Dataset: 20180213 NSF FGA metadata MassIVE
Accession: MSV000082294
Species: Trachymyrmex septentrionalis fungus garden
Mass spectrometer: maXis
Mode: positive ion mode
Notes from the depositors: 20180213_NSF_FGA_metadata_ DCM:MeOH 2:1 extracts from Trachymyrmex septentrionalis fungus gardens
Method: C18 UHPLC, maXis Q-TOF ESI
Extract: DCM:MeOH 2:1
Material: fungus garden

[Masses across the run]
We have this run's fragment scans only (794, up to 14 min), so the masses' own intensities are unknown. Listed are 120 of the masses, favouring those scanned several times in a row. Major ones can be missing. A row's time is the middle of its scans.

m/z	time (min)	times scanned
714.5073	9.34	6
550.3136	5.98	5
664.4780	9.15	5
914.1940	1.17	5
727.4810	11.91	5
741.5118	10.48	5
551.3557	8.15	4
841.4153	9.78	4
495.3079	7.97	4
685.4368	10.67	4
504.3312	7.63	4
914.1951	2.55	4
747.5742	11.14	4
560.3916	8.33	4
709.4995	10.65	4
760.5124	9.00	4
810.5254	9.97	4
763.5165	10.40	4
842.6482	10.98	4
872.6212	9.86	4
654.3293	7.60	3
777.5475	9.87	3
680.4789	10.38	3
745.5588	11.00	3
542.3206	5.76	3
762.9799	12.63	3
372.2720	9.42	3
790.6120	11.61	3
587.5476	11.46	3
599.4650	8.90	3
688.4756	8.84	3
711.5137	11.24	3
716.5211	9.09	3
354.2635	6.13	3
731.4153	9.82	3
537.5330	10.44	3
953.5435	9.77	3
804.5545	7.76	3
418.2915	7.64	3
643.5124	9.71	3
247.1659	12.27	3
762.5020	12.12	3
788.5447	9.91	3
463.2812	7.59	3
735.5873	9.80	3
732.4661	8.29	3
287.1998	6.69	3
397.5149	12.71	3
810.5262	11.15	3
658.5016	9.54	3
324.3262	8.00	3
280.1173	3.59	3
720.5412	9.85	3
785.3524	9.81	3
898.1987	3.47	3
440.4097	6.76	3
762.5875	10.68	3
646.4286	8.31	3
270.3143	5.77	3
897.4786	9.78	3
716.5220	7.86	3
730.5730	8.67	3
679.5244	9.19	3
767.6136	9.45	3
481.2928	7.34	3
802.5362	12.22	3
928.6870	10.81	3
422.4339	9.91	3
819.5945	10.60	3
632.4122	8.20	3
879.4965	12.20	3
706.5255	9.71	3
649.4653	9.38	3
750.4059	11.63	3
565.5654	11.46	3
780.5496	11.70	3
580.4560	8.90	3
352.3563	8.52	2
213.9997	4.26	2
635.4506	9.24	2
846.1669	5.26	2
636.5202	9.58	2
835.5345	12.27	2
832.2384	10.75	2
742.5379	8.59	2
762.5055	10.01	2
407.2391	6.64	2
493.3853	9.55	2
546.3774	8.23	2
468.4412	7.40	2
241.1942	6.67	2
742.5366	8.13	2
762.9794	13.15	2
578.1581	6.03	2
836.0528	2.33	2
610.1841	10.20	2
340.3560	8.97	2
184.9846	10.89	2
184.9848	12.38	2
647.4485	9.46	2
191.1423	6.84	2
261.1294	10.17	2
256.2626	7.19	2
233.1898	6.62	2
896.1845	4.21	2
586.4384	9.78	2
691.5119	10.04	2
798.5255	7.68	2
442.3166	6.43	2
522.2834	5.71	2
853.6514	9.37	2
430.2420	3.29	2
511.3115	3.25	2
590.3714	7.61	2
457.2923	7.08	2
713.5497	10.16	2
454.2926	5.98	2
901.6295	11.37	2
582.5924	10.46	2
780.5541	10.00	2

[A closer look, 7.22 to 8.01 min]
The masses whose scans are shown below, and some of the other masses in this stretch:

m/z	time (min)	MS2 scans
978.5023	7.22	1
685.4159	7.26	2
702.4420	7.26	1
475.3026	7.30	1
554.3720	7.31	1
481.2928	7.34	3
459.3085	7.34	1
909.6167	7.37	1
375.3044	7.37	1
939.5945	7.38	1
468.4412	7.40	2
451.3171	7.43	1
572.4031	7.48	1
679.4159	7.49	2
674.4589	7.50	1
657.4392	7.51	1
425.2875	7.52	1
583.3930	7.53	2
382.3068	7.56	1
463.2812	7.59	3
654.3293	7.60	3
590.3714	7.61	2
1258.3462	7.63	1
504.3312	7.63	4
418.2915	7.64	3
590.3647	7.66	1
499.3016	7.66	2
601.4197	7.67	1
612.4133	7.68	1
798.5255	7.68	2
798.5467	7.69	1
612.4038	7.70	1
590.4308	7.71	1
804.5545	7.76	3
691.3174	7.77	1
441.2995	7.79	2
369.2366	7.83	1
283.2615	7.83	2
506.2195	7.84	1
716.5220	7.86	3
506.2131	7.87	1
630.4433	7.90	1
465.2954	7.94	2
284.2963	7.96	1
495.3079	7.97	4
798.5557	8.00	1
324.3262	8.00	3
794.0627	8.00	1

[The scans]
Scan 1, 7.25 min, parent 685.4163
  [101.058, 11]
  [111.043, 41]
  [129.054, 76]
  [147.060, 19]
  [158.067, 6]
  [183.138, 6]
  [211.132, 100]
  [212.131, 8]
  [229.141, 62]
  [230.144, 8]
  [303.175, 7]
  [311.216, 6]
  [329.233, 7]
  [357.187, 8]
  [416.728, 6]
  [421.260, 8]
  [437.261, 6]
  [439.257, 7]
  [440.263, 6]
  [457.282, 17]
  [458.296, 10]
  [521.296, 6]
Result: Tentative composition C36H61O12+. Confidence 0.77.
Peaks: 111.043: C6H7O2+ | 129.054: C6H9O3+ | 183.138: C11H19O2+ | 211.132: C12H19O3+ | 229.141: C12H21O4+ | 303.175: C22H23O+ | 329.233: C18H33O5+ | 357.187: C25H25O2+ | 421.260: C24H37O6+ | 457.282: C24H41O8+ | 521.296: C25H45O11+
Possible structures for C36H60O12 [M+H]+ (probability): O=C1CCCCC(=O)OCCCCCCOC(=O)CCCCC(=O)OCCCCCCOC(=O)CCCCC(=O)OCCCCCCO1 (in silico) 13% | something else 87%

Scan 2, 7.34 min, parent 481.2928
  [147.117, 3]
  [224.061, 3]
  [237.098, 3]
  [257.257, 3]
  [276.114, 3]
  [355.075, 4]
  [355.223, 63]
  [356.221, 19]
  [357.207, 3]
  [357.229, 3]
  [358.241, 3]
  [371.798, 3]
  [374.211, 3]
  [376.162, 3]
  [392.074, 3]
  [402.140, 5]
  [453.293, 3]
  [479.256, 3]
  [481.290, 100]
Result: Likely formula C28H42O5 ([M+Na]+, ion C28H42NaO5+). Confidence 0.79.
Peaks: 147.117: C11H15+ | 357.207: C22H29O4+ | 453.293: C27H42NaO4+ (CO lost) | 481.290: precursor
Possible structures for C28H42O5 [M+Na]+ (probability): Chaxine B, CC(C)C(C)C=CC(C)C1CCC2C(=CC(=O)OC3(C)CCC(O)CC3=O)C(=O)CCC21C 41% | CC(C)C(C)C=CC(C)C1CCC2C(=CC(=O)OC3CCC(C)(O)C(=O)C3)C(=O)CCC21C 4% | something else 55%

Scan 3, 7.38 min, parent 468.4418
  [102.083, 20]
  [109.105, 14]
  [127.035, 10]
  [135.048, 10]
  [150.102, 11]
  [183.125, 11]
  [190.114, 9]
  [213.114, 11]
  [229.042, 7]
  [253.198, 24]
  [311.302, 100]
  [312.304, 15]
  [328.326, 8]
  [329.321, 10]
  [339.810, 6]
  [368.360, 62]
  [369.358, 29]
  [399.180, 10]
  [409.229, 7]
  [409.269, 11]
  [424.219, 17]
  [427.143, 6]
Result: Tentative composition C29H58NO3+. This scan alone may not settle the call. Some main peaks are unassigned, so the spectrum may be mixed.

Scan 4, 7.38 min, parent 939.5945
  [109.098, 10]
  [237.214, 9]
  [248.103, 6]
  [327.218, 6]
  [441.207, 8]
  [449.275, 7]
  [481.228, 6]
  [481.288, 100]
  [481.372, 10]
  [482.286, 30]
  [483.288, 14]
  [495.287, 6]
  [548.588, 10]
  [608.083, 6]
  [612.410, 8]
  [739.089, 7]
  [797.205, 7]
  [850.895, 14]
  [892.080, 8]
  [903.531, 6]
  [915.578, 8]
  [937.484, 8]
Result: Elutes with scan 2, and the two masses fit one molecule, C28H42O5, as [M+Na]+ there and [2M+Na]+ here. That would make the ion C56H84NaO10+.
Peaks: 327.218: C18H31O5+ | 449.275: C22H41O9+ | 481.372: C25H53O8+

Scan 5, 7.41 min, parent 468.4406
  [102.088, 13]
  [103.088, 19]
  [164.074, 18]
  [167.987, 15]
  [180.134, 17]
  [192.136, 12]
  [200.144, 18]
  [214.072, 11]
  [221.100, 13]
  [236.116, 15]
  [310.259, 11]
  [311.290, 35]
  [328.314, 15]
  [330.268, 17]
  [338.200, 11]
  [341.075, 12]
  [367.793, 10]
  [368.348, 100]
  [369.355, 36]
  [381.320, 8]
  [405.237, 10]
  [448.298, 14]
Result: Tentative composition C29H58NO3+. Some main peaks are unassigned, so the spectrum may be mixed.

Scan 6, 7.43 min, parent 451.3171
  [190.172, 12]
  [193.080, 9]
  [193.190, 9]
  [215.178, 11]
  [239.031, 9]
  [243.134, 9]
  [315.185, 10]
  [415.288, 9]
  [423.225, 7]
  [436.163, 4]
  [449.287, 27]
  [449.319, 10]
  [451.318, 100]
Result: Tentative composition C28H44NaO3+. This ion alone may not settle the call.

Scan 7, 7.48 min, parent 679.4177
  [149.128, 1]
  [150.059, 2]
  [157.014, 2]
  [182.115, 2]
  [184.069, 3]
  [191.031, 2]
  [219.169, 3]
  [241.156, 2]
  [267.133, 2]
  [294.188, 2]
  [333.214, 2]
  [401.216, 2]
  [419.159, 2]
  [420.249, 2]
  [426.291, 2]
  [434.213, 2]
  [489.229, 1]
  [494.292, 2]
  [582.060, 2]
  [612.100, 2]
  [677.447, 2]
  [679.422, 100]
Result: Ion formula C39H60NaO8+; adduct and structure open. This ion alone may not settle the call.

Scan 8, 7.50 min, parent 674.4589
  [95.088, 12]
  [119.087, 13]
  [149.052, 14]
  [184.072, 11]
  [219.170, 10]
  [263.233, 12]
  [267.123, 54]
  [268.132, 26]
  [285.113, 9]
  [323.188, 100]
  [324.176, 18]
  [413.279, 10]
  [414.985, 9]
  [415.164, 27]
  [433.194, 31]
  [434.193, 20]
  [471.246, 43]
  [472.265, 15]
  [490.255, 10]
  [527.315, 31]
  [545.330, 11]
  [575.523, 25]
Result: Tentative composition C39H64NO8+. This ion alone may not settle the call. Confidence 0.72.
Peaks: 267.123: C14H19O5+ | 268.132: C17H18NO2+ | 285.113: C17H17O4+ | 324.176: C24H22N+ | 472.265: C27H38NO6+

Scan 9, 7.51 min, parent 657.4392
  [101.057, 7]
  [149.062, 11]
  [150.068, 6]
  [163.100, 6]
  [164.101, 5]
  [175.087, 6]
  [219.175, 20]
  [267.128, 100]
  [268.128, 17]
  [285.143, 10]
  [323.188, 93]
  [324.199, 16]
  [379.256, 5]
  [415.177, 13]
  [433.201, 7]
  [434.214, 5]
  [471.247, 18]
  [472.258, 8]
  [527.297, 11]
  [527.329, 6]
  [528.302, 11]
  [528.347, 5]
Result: Tentative composition C39H61O8+. This scan alone may not settle the call. Some main peaks are unassigned, so the spectrum may be mixed.

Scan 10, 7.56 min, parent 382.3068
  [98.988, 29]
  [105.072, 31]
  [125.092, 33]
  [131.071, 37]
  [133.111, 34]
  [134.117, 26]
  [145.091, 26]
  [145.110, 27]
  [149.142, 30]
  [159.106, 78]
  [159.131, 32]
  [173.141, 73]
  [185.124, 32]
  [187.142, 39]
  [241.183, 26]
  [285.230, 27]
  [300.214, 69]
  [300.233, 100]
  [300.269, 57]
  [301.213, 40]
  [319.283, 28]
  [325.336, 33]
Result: Tentative composition C26H40NO+. This scan alone may not settle the call. Some main peaks are unassigned, so the spectrum may be mixed.

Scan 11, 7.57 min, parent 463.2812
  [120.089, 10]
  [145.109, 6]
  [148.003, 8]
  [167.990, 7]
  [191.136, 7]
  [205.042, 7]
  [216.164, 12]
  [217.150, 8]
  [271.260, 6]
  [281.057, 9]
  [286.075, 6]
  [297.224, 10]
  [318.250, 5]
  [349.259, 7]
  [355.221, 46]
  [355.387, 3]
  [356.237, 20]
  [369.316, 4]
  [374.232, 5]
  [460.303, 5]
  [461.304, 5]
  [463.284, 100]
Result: Tentative composition C28H40NaO4+. This scan alone may not settle the call.

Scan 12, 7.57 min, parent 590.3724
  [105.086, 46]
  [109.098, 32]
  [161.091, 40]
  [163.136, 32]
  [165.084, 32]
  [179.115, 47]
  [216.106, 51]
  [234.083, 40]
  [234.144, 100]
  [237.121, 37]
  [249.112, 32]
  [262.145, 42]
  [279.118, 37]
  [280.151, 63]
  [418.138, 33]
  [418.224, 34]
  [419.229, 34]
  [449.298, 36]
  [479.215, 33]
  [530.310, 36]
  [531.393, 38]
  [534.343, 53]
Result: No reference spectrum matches. No confident formula. Low-mass fragments fit 161.091 C6H13N2O3+.

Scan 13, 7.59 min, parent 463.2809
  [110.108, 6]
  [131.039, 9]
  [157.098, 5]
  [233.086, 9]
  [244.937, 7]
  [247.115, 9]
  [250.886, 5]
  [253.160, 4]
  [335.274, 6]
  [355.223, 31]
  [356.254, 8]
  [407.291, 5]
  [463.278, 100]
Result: Likely formula C28H40O4 ([M+Na]+, ion C28H40NaO4+). This scan alone may not settle the call. Confidence 0.70.
Peaks: 253.160: C18H21O+ | 335.274: C25H35+ | 355.223: C21H32NaO3+ | 463.278: precursor
Possible structures for C28H40O4 [M+Na]+ (probability): Jiangxienone, CC(C)C(C)C=CC(C)C1CCC2C(=CC(=O)OC3(C)CCC=CC3=O)C(=O)CCC21C 30% | something else 70%

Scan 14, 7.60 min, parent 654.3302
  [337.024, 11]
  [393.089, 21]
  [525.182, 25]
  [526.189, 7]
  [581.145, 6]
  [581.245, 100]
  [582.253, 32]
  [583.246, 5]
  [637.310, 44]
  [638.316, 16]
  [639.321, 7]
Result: Tentative composition C33H54NO8P2+. The call may need more than this one scan. Confidence 0.66.
Peaks: 525.182: C25H35O8P2+ | 581.245: C29H43O8P2+ (C4H11N lost)

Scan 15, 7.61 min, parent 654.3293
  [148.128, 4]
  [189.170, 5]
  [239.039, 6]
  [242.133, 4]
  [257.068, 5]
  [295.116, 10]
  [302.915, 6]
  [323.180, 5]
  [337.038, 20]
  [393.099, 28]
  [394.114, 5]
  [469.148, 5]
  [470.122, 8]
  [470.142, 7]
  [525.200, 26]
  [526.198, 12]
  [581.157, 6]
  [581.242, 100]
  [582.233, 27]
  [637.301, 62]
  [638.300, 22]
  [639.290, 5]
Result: Tentative composition C33H54NO8P2+. The call may need more than this one scan. Confidence 0.63.
Peaks: 323.180: C25H23+ | 393.099: C19H23O5P2+ | 394.114: C15H26NO7P2+ | 581.242: C29H43O8P2+ (C4H11N lost) | 582.233: C28H42NO8P2+ (C5H12 lost) | 637.301: C33H51O8P2+ (NH3 lost) | 638.300: C32H50NO8P2+ (CH4 lost)

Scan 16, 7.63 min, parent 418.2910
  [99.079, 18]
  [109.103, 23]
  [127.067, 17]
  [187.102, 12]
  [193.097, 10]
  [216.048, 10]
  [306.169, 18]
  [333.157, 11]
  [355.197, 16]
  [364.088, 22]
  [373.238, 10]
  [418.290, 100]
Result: Tentative composition C23H41NNaO4+. This ion alone may not settle the call.

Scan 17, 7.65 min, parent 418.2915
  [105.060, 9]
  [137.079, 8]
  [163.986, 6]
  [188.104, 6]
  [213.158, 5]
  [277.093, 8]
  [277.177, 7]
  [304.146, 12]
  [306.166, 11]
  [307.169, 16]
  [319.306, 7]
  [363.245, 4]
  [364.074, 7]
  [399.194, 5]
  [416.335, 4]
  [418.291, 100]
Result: Tentative composition C23H41NNaO4+. This ion alone may not settle the call.

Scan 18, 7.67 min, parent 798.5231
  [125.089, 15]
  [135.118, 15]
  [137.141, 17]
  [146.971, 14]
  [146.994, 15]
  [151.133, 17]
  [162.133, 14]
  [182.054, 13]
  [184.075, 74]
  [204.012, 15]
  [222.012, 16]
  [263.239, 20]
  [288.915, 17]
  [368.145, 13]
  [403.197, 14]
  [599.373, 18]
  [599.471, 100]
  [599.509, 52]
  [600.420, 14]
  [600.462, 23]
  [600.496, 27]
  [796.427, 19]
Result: Likely formula C43H76NO10P ([M+H]+, ion C43H77NO10P+). Confidence 0.76. Likely class: Glycerophospholipids. This scan alone may not settle the call.
Peaks: 135.118: C10H15+ | 184.075: C12H10NO+ | 600.496: C38H66NO4+

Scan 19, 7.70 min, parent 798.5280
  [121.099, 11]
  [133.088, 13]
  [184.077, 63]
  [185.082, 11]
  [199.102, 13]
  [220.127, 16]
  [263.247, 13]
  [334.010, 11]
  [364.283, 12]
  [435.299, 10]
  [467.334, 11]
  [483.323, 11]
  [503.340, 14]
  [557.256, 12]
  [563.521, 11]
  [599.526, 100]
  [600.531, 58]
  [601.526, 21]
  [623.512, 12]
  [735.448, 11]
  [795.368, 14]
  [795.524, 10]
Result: Tentative composition C43H77NO10P+. Confidence 0.60. Likely class: Glycerophospholipids.
Peaks: 364.283: C22H38NO3+ | 435.299: C26H44O3P+ | 467.334: C27H47O6+ | 483.323: C27H48O5P+ | 503.340: C30H47O6+ | 563.521: C40H67O+

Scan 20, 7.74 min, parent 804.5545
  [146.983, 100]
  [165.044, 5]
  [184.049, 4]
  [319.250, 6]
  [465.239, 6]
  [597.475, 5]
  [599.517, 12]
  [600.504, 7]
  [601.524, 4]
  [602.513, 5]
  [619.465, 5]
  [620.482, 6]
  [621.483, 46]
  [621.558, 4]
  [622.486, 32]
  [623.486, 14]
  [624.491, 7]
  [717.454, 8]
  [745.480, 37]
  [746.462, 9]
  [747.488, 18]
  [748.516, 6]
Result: Likely the lipid PC 38:7 (C46H78NO8P, [M+H]+). Confidence 0.75.
Peaks: 146.983: C4H4O4P+ | 465.239: C25H38O6P+ | 602.513: C38H68NO4+ | 619.465: C34H68O7P+ | 621.558: C43H73O2+ | 745.480: C43H70O8P+ (C3H9N lost)

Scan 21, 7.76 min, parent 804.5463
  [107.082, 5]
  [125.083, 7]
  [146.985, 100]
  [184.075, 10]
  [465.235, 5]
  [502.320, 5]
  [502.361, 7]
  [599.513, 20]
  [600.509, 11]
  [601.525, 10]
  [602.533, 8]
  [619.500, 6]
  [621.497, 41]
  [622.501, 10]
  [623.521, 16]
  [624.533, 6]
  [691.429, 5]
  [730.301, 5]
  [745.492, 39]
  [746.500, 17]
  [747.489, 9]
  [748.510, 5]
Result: Tentative composition C44H80NNaO8P+. Confidence 0.70. Likely class: Glycerophospholipids. This scan alone may not settle the call.
Peaks: 146.985: C4H4O4P+ | 184.075: C12H10NO+ | 691.429: C37H65NaO8P+ | 747.489: C41H73NaO8P+ (C3H7N lost)

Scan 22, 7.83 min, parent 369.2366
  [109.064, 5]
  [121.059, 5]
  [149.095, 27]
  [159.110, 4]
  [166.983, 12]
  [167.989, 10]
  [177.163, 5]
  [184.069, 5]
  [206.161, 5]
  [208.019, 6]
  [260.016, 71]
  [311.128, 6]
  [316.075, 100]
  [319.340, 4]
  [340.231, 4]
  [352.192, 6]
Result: Tentative composition C22H34NaO3+. This ion alone may not settle the call. Some main peaks are unassigned, so the spectrum may be mixed.

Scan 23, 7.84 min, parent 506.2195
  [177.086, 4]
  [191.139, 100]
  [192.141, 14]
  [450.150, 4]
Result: Tentative composition C30H36NO2S2+. Some main peaks are unassigned, so the spectrum may be mixed.

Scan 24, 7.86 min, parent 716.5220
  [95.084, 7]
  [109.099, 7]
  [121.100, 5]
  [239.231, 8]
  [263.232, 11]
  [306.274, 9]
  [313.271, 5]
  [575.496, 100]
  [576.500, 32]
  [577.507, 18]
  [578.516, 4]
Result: Level 3: PE 34:2 | C39H74NO8P | [M+H]+.
Peaks: 121.100: C9H13+ | 313.271: C19H37O3+

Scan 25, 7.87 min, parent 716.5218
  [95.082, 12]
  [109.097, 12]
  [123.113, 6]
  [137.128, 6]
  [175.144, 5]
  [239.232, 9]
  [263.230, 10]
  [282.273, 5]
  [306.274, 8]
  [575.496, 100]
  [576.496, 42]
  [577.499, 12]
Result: Fragments are those of a phosphatidylethanolamine. Mass fits PE 34:2, C39H74NO8P, as [M+H]+.
Peaks: 576.496: C36H66NO4+

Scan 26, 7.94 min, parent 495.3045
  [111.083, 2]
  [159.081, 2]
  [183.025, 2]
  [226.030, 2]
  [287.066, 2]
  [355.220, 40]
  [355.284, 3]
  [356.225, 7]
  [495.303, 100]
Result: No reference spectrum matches. Candidate ion formulas, none certain: C26H43N2O7+ 0.08.

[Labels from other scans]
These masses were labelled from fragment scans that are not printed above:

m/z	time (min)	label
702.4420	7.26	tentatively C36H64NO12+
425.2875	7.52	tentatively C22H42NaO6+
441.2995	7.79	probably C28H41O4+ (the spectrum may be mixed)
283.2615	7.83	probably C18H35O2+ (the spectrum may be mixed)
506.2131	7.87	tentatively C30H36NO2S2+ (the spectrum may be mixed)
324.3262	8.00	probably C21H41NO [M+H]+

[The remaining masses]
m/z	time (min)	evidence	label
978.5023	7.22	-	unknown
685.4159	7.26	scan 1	tentatively C36H61O12+
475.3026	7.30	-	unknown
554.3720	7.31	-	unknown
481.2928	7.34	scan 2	probably C28H42O5 [M+Na]+
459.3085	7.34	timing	probably [M+H]+ of the molecule that gives 481.2928 (C28H42O5)
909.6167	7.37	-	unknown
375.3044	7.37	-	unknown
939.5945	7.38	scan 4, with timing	probably [2M+Na]+ of the molecule that gives 481.2928 (C28H42O5)
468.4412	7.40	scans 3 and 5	tentatively C29H58NO3+ (the spectrum may be mixed)
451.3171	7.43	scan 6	tentatively C28H44NaO3+
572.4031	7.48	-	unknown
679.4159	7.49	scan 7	probably C39H60NaO8+
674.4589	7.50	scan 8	tentatively C39H64NO8+
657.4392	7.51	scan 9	tentatively C39H61O8+ (the spectrum may be mixed)
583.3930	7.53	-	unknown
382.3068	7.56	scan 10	tentatively C26H40NO+ (the spectrum may be mixed)
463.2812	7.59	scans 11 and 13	probably C28H40O4 [M+Na]+
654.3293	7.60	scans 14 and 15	tentatively C33H54NO8P2+
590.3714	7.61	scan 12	unknown
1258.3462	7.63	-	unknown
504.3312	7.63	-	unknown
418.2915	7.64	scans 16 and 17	tentatively C23H41NNaO4+
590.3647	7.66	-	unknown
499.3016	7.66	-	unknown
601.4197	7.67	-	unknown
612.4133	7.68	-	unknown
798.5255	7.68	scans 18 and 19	probably C43H76NO10P [M+H]+
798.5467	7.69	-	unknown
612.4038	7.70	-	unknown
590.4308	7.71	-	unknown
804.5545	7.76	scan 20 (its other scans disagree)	likely PC 38:7, C46H78NO8P [M+H]+
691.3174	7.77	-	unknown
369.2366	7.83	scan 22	tentatively C22H34NaO3+ (the spectrum may be mixed)
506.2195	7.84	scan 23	tentatively C30H36NO2S2+ (the spectrum may be mixed)
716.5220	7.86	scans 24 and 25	PE 34:2, C39H74NO8P [M+H]+
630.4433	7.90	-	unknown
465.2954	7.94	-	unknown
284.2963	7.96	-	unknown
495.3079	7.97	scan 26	unknown
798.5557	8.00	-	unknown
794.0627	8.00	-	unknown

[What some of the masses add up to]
- At 7.34 min, 3 masses probably come from one molecule, C28H42O5: 481.2928 [M+Na]+, 459.3085 [M+H]+ and 939.5945 [2M+Na]+.